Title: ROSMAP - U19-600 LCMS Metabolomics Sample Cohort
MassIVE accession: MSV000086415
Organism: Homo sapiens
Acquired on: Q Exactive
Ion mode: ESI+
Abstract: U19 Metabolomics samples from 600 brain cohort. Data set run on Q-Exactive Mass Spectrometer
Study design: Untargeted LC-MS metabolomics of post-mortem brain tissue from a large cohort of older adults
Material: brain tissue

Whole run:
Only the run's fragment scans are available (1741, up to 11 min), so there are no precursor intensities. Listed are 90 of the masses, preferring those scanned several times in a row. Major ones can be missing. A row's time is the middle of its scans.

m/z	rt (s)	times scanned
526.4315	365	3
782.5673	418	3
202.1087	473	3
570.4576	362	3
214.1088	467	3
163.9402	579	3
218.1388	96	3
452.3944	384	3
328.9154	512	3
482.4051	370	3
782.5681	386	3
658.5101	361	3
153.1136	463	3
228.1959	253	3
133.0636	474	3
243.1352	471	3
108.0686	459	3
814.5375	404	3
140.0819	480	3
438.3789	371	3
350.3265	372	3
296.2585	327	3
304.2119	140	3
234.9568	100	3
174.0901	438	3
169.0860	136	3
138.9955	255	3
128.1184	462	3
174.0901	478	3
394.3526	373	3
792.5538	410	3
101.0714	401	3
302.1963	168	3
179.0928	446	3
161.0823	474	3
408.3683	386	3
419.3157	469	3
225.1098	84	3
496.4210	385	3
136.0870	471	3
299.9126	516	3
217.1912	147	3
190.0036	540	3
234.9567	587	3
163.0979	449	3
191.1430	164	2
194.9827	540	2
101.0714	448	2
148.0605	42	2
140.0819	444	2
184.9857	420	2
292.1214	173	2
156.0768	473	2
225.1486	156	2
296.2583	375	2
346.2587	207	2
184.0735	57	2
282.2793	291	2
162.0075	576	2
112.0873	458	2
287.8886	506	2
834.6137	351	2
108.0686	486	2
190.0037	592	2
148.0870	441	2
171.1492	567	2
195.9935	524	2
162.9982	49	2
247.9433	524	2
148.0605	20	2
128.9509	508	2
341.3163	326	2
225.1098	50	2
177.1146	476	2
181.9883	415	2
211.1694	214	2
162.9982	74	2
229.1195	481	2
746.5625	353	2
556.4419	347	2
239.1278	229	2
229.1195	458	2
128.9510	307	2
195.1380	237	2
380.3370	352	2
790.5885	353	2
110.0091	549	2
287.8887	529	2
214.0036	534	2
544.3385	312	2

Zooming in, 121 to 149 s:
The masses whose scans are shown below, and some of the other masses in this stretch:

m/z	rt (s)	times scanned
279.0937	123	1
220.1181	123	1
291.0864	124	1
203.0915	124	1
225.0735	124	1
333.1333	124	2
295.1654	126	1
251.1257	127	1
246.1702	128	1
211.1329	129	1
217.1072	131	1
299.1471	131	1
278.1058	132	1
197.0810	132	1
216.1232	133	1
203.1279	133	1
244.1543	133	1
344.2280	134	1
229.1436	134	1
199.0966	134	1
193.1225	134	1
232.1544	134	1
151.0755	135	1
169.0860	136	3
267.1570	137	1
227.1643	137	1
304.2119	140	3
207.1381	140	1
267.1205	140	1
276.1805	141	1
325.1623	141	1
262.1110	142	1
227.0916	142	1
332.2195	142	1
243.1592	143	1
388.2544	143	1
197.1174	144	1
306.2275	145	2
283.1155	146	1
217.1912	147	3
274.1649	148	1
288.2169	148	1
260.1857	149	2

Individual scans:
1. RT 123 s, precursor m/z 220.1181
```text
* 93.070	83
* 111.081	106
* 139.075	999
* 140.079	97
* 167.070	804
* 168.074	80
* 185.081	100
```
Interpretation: Likely formula C9H14O5 ([M+NH4]+, ion C9H18NO5+).
Candidates for C9H14O5 [M+NH4]+, with the chance of each:
  4-oxononanedioic acid, O=C(O)CCCCC(=O)CCC(=O)O: 0.11
  5-oxononanedioic acid, O=C(O)CCCC(=O)CCCC(=O)O: 0.05
  other: 0.84
Annotated peaks:
  93.070 = C7H9+
  111.081 = C7H11O+
  139.075 = C8H11O2+
  167.070 = C9H11O3+ (loss of 2 H2O + NH3)
  185.081 = C9H13O4+ (loss of H2O + NH3)

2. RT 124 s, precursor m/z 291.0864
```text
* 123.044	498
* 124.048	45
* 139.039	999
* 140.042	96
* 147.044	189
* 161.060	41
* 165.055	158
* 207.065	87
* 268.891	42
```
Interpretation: Putatively epicatechin (C15H14O6, [M+H]+): Oc1cc(O)c2c(c1)OC(c1ccc(O)c(O)c1)C(O)C2 Ambiguous: 3`,4,4`,5,7-Pentahydroxyflavan (Oc1cc(O)c2c(c1)OC(c1ccc(O)c(O)c1)CC2O) fits too.
Annotated peaks:
  123.044 = C7H7O2+
  139.039 = C7H7O3+
  147.044 = C9H7O2+
  161.060 = C10H9O2+
  165.055 = C9H9O3+
  207.065 = C11H11O4+ (loss of C4H4O2)

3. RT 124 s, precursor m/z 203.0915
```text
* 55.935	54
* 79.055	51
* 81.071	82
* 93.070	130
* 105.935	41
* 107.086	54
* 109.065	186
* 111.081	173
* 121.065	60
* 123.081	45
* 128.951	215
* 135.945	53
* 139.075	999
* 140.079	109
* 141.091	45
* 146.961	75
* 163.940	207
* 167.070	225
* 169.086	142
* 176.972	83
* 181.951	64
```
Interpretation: Elutes with scan 1, and the two masses fit one molecule, C9H14O5, as [M+NH4]+ there and [M+H]+ here. So this ion is probably C9H15O5+.
Annotated peaks:
  79.055 = C6H7+
  81.071 = C6H9+
  93.070 = C7H9+
  107.086 = C8H11+ (loss of CH4O5)
  109.065 = C7H9O+ (loss of C2H6O4)
  111.081 = C7H11O+ (loss of C2H4O4)
  121.065 = C8H9O+
  123.081 = C8H11O+ (loss of CH4O4)
  139.075 = C8H11O2+ (loss of CH2O2 + H2O)
  141.091 = C8H13O2+ (loss of CH2O3)
  167.070 = C9H11O3+ (loss of 2 H2O)

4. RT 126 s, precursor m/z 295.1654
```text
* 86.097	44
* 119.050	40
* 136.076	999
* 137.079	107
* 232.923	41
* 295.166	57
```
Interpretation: [M+H]+ of C15H22N2O4: H-Tyr-Leu-OH, CC(C)CC(NC(=O)C(N)Cc1ccc(O)cc1)C(=O)O, or an isomer much like it. Class: Carboxylic acids and derivatives.
Candidates for C15H22N2O4 [M+H]+, with the chance of each:
  H-Tyr-Leu-OH, CC(C)CC(NC(=O)C(N)Cc1ccc(O)cc1)C(=O)O: 0.33
  H-Tyr-Ile-OH, CCC(C)C(NC(=O)C(N)Cc1ccc(O)cc1)C(=O)O: 0.09
  other: 0.58
Annotated peaks:
  86.097 = C5H12N+
  119.050 = C8H7O+
  136.076 = C8H10NO+
  295.166 = C15H23N2O4+ (precursor)

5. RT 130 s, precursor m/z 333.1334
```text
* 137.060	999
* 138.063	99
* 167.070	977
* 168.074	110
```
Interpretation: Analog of Epiafzelechin Trimethyl Ether (COc1ccc(C2Oc3cc(OC)cc(OC)c3CC2O)cc1); mass difference +15.9949, +O. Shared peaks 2, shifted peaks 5. Ion C18H21O6+, neutral C18H20O6. The formula is firmer than the structure.
Annotated peaks:
  137.060 = C8H9O2+
  167.070 = C9H11O3+

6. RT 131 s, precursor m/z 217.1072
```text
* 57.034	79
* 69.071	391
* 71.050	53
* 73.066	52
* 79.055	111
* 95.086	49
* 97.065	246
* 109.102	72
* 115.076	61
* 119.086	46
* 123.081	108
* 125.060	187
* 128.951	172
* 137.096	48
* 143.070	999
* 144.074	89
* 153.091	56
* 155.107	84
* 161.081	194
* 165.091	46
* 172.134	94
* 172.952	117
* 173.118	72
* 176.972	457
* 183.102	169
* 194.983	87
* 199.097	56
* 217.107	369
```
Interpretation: Ion formula C10H17O5+; adduct and structure open.
Annotated peaks:
  57.034 = C3H5O+
  69.071 = C5H9+
  71.050 = C4H7O+
  73.066 = C4H9O+
  79.055 = C6H7+
  95.086 = C7H11+
  97.065 = C6H9O+
  109.102 = C8H13+
  115.076 = C6H11O2+
  119.086 = C9H11+
  123.081 = C8H11O+ (loss of C2H6O4)
  125.060 = C7H9O2+ (loss of C3H8O3)
  137.096 = C9H13O+ (loss of CH4O4)
  143.070 = C7H11O3+ (loss of C3H6O2)
  153.091 = C9H13O2+ (loss of CH2O2 + H2O)
  155.107 = C9H15O2+ (loss of CH2O3)
  161.081 = C7H13O4+ (loss of C3H4O)
  173.118 = C9H17O3+ (loss of CO2)
  199.097 = C10H15O4+ (loss of H2O)
  217.107 = C10H17O5+ (precursor)

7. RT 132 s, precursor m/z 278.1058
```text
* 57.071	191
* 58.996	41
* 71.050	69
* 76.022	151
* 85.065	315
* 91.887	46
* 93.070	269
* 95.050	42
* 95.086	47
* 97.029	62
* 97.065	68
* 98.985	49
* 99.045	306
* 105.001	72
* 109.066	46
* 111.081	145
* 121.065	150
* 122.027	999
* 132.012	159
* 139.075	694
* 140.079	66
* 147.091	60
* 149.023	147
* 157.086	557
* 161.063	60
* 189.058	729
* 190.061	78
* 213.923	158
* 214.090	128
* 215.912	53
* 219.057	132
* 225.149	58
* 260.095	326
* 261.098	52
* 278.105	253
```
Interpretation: Likely formula C11H19NO5S ([M+H]+, ion C11H20NO5S+).
Annotated peaks:
  57.071 = C4H9+
  58.996 = C2H3S+
  71.050 = C4H7O+
  76.022 = C2H6NS+
  85.065 = C5H9O+
  93.070 = C7H9+
  95.050 = C6H7O+
  95.086 = C7H11+
  97.029 = C5H5O2+
  97.065 = C6H9O+
  99.045 = C5H7O2+
  105.001 = C3H5O2S+
  109.066 = C7H9O+
  111.081 = C7H11O+
  121.065 = C8H9O+
  122.027 = C3H8NO2S+
  132.012 = C4H6NO2S+
  139.075 = C8H11O2+
  149.023 = C8H5O3+
  157.086 = C8H13O3+
  161.063 = C7H13O2S+
  189.058 = C8H13O3S+ (loss of C3H7NO2)
  214.090 = C10H16NO2S+ (loss of CH2O2 + H2O)
  260.095 = C11H18NO4S+ (loss of H2O)
  278.105 = C11H20NO5S+ (precursor)

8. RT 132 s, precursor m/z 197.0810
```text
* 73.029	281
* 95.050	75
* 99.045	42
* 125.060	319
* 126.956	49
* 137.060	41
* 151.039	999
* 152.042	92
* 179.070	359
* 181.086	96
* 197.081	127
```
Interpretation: Likely formula C10H12O4 ([M+H]+, ion C10H13O4+). Class: Organooxygen compounds.
Candidates for C10H12O4 [M+H]+, with the chance of each:
  beta-Hydroxypropiovanillone, COc1cc(C(=O)CCO)ccc1O: 0.12
  other: 0.88
Annotated peaks:
  73.029 = C3H5O2+
  95.050 = C6H7O+
  99.045 = C5H7O2+ (loss of C5H6O2)
  125.060 = C7H9O2+ (loss of C3H4O2)
  137.060 = C8H9O2+ (loss of C2H4O2)
  151.039 = C8H7O3+ (loss of C2H6O)
  179.070 = C10H11O3+ (loss of H2O)
  197.081 = C10H13O4+ (precursor)

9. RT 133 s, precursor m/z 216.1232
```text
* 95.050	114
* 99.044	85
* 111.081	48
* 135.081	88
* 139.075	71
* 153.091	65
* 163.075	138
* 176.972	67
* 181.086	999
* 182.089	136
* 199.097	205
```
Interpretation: Ion formula C10H18NO4+; adduct and structure open.
Annotated peaks:
  95.050 = C6H7O+
  99.044 = C5H7O2+
  111.081 = C7H11O+
  135.081 = C9H11O+
  139.075 = C8H11O2+ (loss of C2H7NO2)
  153.091 = C9H13O2+ (loss of CH5NO2)
  163.075 = C10H11O2+ (loss of 2 H2O + NH3)
  181.086 = C10H13O3+ (loss of H2O + NH3)
  199.097 = C10H15O4+ (loss of NH3)

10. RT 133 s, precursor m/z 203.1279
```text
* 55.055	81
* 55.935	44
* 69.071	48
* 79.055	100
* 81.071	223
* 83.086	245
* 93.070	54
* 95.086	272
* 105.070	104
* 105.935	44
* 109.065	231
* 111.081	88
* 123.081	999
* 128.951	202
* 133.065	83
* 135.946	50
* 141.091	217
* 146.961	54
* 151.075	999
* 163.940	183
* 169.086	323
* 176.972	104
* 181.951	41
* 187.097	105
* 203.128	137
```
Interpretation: Ion formula C10H19O4+; adduct and structure open.
Annotated peaks:
  55.055 = C4H7+
  69.071 = C5H9+
  79.055 = C6H7+
  81.071 = C6H9+
  83.086 = C6H11+
  93.070 = C7H9+
  95.086 = C7H11+
  105.070 = C8H9+
  109.065 = C7H9O+
  111.081 = C7H11O+ (loss of C3H8O3)
  123.081 = C8H11O+
  133.065 = C9H9O+
  141.091 = C8H13O2+ (loss of C2H6O2)
  151.075 = C9H11O2+
  169.086 = C9H13O3+
  187.097 = C9H15O4+ (loss of CH4)
  203.128 = C10H19O4+ (precursor)

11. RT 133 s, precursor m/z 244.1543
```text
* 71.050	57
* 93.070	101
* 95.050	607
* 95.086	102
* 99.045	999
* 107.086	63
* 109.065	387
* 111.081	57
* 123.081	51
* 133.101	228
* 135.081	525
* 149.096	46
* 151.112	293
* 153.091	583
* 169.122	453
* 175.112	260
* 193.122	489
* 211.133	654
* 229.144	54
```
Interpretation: Ion formula C12H22NO4+; adduct and structure open.
Annotated peaks:
  71.050 = C4H7O+
  93.070 = C7H9+
  95.050 = C6H7O+
  95.086 = C7H11+
  99.045 = C5H7O2+
  107.086 = C8H11+
  109.065 = C7H9O+
  111.081 = C7H11O+
  123.081 = C8H11O+
  133.101 = C10H13+
  135.081 = C9H11O+
  149.096 = C10H13O+
  151.112 = C10H15O+ (loss of C2H7NO3)
  153.091 = C9H13O2+ (loss of C3H9NO2)
  169.122 = C10H17O2+ (loss of C2H5NO2)

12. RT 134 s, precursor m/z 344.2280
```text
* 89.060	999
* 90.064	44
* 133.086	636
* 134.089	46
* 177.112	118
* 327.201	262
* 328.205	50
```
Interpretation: [M+NH4]+ of C14H30O8: heptaethylene glycol, OCCOCCOCCOCCOCCOCCOCCO. Class: Organooxygen compounds.
Candidates for C14H30O8 [M+NH4]+, with the chance of each:
  heptaethylene glycol, OCCOCCOCCOCCOCCOCCOCCO: 0.96
  other: 0.04
Annotated peaks:
  89.060 = C4H9O2+
  133.086 = C6H13O3+
  177.112 = C8H17O4+

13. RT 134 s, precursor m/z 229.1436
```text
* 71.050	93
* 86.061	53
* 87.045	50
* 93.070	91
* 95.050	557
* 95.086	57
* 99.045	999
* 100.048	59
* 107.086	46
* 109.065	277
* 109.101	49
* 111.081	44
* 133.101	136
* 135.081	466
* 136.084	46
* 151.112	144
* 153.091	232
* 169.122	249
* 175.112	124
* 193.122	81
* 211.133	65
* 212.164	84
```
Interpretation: Likely formula C12H20O4 ([M+H]+, ion C12H21O4+).
Annotated peaks:
  71.050 = C4H7O+
  87.045 = C4H7O2+
  93.070 = C7H9+
  95.050 = C6H7O+
  95.086 = C7H11+
  99.045 = C5H7O2+
  107.086 = C8H11+
  109.065 = C7H9O+
  109.101 = C8H13+
  111.081 = C7H11O+
  133.101 = C10H13+
  135.081 = C9H11O+
  151.112 = C10H15O+ (loss of C2H6O3)
  153.091 = C9H13O2+ (loss of C3H8O2)
  169.122 = C10H17O2+ (loss of C2H4O2)
  175.112 = C12H15O+ (loss of 3 H2O)
  193.122 = C12H17O2+ (loss of 2 H2O)
  211.133 = C12H19O3+ (loss of H2O)

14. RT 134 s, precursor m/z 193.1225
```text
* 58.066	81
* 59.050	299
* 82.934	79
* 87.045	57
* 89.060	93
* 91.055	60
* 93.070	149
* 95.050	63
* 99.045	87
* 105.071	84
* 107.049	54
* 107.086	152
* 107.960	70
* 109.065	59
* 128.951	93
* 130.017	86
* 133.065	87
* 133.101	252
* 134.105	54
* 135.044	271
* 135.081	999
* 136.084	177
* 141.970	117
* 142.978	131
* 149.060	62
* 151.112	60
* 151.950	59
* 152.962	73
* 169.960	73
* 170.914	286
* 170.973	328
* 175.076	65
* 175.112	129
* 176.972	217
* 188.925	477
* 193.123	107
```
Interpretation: Comes out with scan 13, and together they fit one molecule, C12H20O4, as [M+H]+ there and [M+H-2H2O]+ here. The ion is then C12H17O2+.
Candidates for C12H16O2 [M+H]+, with the chance of each:
  4-Methyl-2-(1-phenylethyl)-1,3-dioxolane, CC1COC(C(C)c2ccccc2)O1: 0.18
  other: 0.82
Annotated peaks:
  59.050 = C3H7O+
  87.045 = C4H7O2+
  91.055 = C7H7+
  93.070 = C7H9+
  95.050 = C6H7O+ (loss of C6H10O)
  99.045 = C5H7O2+ (loss of C7H10)
  105.071 = C8H9+ (loss of C4H8O2)
  107.049 = C7H7O+ (loss of C5H10O)
  107.086 = C8H11+ (loss of C4H6O2)
  109.065 = C7H9O+ (loss of C5H8O)
  133.065 = C9H9O+ (loss of C3H8O)
  133.101 = C10H13+ (loss of C2H4O2)
  135.044 = C8H7O2+ (loss of C4H10)
  135.081 = C9H11O+ (loss of C3H6O)
  149.060 = C9H9O2+ (loss of C3H8)
  151.112 = C10H15O+ (loss of C2H2O)
  175.112 = C12H15O+ (loss of H2O)
  193.123 = C12H17O2+ (precursor)

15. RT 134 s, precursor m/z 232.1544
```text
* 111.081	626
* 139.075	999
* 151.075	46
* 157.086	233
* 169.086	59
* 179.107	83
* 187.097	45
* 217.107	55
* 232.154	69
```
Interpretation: Likely formula C11H18O4 ([M+NH4]+, ion C11H22NO4+).
Annotated peaks:
  111.081 = C7H11O+
  139.075 = C8H11O2+
  151.075 = C9H11O2+
  157.086 = C8H13O3+ (loss of C3H9NO)
  169.086 = C9H13O3+
  179.107 = C11H15O2+ (loss of 2 H2O + NH3)
  187.097 = C9H15O4+ (loss of C2H7N)
  232.154 = C11H22NO4+ (precursor)

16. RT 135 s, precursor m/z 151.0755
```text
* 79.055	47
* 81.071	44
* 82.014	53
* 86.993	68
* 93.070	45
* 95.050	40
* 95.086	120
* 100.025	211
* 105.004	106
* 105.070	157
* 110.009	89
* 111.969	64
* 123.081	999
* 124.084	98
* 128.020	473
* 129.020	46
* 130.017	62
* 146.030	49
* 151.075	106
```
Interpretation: Ion formula C9H11O2+; adduct and structure open.
Annotated peaks:
  79.055 = C6H7+ (loss of C3H4O2)
  81.071 = C6H9+ (loss of C3H2O2)
  93.070 = C7H9+ (loss of C2H2O2)
  95.050 = C6H7O+ (loss of C3H4O)
  95.086 = C7H11+ (loss of C2O2)
  105.070 = C8H9+ (loss of CH2O2)
  123.081 = C8H11O+ (loss of CO)
  151.075 = C9H11O2+ (precursor)

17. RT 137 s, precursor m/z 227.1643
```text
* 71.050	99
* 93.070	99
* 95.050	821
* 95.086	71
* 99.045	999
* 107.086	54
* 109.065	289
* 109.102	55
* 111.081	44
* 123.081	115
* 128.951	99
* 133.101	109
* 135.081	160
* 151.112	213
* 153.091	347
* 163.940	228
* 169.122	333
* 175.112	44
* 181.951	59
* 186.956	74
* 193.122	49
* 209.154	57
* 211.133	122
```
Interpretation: Ion formula C13H23O3+; adduct and structure open.
Annotated peaks:
  71.050 = C4H7O+
  93.070 = C7H9+
  95.050 = C6H7O+
  95.086 = C7H11+
  99.045 = C5H7O2+
  107.086 = C8H11+
  109.065 = C7H9O+
  109.102 = C8H13+
  111.081 = C7H11O+
  123.081 = C8H11O+
  133.101 = C10H13+
  151.112 = C10H15O+ (loss of C3H8O2)
  153.091 = C9H13O2+ (loss of C4H10O)
  169.122 = C10H17O2+ (loss of C3H6O)
  175.112 = C12H15O+
  193.122 = C12H17O2+
  209.154 = C13H21O2+ (loss of H2O)
  211.133 = C12H19O3+ (loss of CH4)

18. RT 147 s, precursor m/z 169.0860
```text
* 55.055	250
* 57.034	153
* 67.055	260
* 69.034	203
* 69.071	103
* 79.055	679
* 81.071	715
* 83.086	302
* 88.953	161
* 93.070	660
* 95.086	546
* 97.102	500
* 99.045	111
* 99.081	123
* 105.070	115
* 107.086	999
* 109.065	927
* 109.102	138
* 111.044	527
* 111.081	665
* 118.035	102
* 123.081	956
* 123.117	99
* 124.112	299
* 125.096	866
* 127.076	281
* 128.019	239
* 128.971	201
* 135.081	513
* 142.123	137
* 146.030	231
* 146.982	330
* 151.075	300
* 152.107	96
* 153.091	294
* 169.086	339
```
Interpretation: Ion formula C9H13O3+; adduct and structure open.
Annotated peaks:
  55.055 = C4H7+
  57.034 = C3H5O+
  67.055 = C5H7+
  69.034 = C4H5O+
  69.071 = C5H9+
  79.055 = C6H7+ (loss of C3H6O3)
  81.071 = C6H9+ (loss of C3H4O3)
  83.086 = C6H11+ (loss of C3H2O3)
  93.070 = C7H9+ (loss of C2H4O3)
  95.086 = C7H11+ (loss of C2H2O3)
  97.102 = C7H13+ (loss of C2O3)
  99.045 = C5H7O2+ (loss of C4H6O)
  99.081 = C6H11O+ (loss of C3H2O2)
  105.070 = C8H9+ (loss of CH2O2 + H2O)
  107.086 = C8H11+ (loss of CH2O3)
  109.065 = C7H9O+ (loss of C2H4O2)
  111.044 = C6H7O2+ (loss of C3H6O)
  111.081 = C7H11O+ (loss of C2H2O2)
  123.081 = C8H11O+ (loss of CH2O2)
  125.096 = C8H13O+ (loss of CO2)
  127.076 = C7H11O2+ (loss of C2H2O)
  151.075 = C9H11O2+ (loss of H2O)
  169.086 = C9H13O3+ (precursor)

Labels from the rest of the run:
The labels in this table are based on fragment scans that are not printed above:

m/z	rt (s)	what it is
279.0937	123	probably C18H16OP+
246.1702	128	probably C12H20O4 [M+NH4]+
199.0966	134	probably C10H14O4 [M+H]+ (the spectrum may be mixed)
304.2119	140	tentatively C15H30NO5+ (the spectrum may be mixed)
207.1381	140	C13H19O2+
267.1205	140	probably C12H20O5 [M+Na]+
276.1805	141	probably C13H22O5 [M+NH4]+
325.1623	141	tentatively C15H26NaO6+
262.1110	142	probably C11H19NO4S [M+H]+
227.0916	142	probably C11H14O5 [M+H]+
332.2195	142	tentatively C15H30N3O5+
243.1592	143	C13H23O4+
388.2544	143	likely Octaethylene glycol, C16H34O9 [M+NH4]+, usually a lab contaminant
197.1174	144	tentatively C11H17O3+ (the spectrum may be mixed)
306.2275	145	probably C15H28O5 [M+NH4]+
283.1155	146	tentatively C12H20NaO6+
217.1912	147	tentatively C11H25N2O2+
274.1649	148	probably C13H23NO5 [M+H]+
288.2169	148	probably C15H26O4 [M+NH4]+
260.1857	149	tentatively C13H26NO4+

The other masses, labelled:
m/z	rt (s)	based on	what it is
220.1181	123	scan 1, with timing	probably [M+NH4]+ of the molecule that gives 203.0915 (C9H14O5)
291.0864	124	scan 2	putatively epicatechin or an isomer, C15H14O6 [M+H]+
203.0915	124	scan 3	probably C9H14O5 [M+H]+
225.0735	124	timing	probably [M+Na]+ of the molecule that gives 203.0915 (C9H14O5)
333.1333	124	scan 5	C18H21O6+
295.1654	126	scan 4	H-Tyr-Leu-OH or an isomer, C15H22N2O4 [M+H]+
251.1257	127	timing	probably [M+Na]+ of the molecule that gives 246.1702 (C12H20O4)
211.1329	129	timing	probably [M+H-H2O]+ of the molecule that gives 229.1436 (C12H20O4)
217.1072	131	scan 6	C10H17O5+
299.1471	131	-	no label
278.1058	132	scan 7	probably C11H19NO5S [M+H]+
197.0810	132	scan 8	probably C10H12O4 [M+H]+
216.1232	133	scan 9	C10H18NO4+
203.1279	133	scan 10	C10H19O4+
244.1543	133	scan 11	C12H22NO4+
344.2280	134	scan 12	heptaethylene glycol, C14H30O8 [M+NH4]+, usually a lab contaminant
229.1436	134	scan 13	probably C12H20O4 [M+H]+
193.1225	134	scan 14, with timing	probably [M+H-2H2O]+ of the molecule that gives 229.1436 (C12H20O4)
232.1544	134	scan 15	probably C11H18O4 [M+NH4]+
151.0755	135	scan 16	C9H11O2+
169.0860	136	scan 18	C9H13O3+
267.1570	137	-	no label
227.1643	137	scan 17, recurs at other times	C13H23O3+ (perhaps background, or a peak's tail)

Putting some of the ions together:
- At 124 s, 3 masses probably come from one molecule, C9H14O5: 203.0915 [M+H]+, 225.0735 [M+Na]+ and 220.1181 [M+NH4]+.
- At 128 s, 2 masses probably come from one molecule, C12H20O4: 246.1702 [M+NH4]+ and 251.1257 [M+Na]+.
- At 134 s, 3 masses probably come from one molecule, C12H20O4: 229.1436 [M+H]+, 211.1329 [M+H-H2O]+ and 193.1225 [M+H-2H2O]+.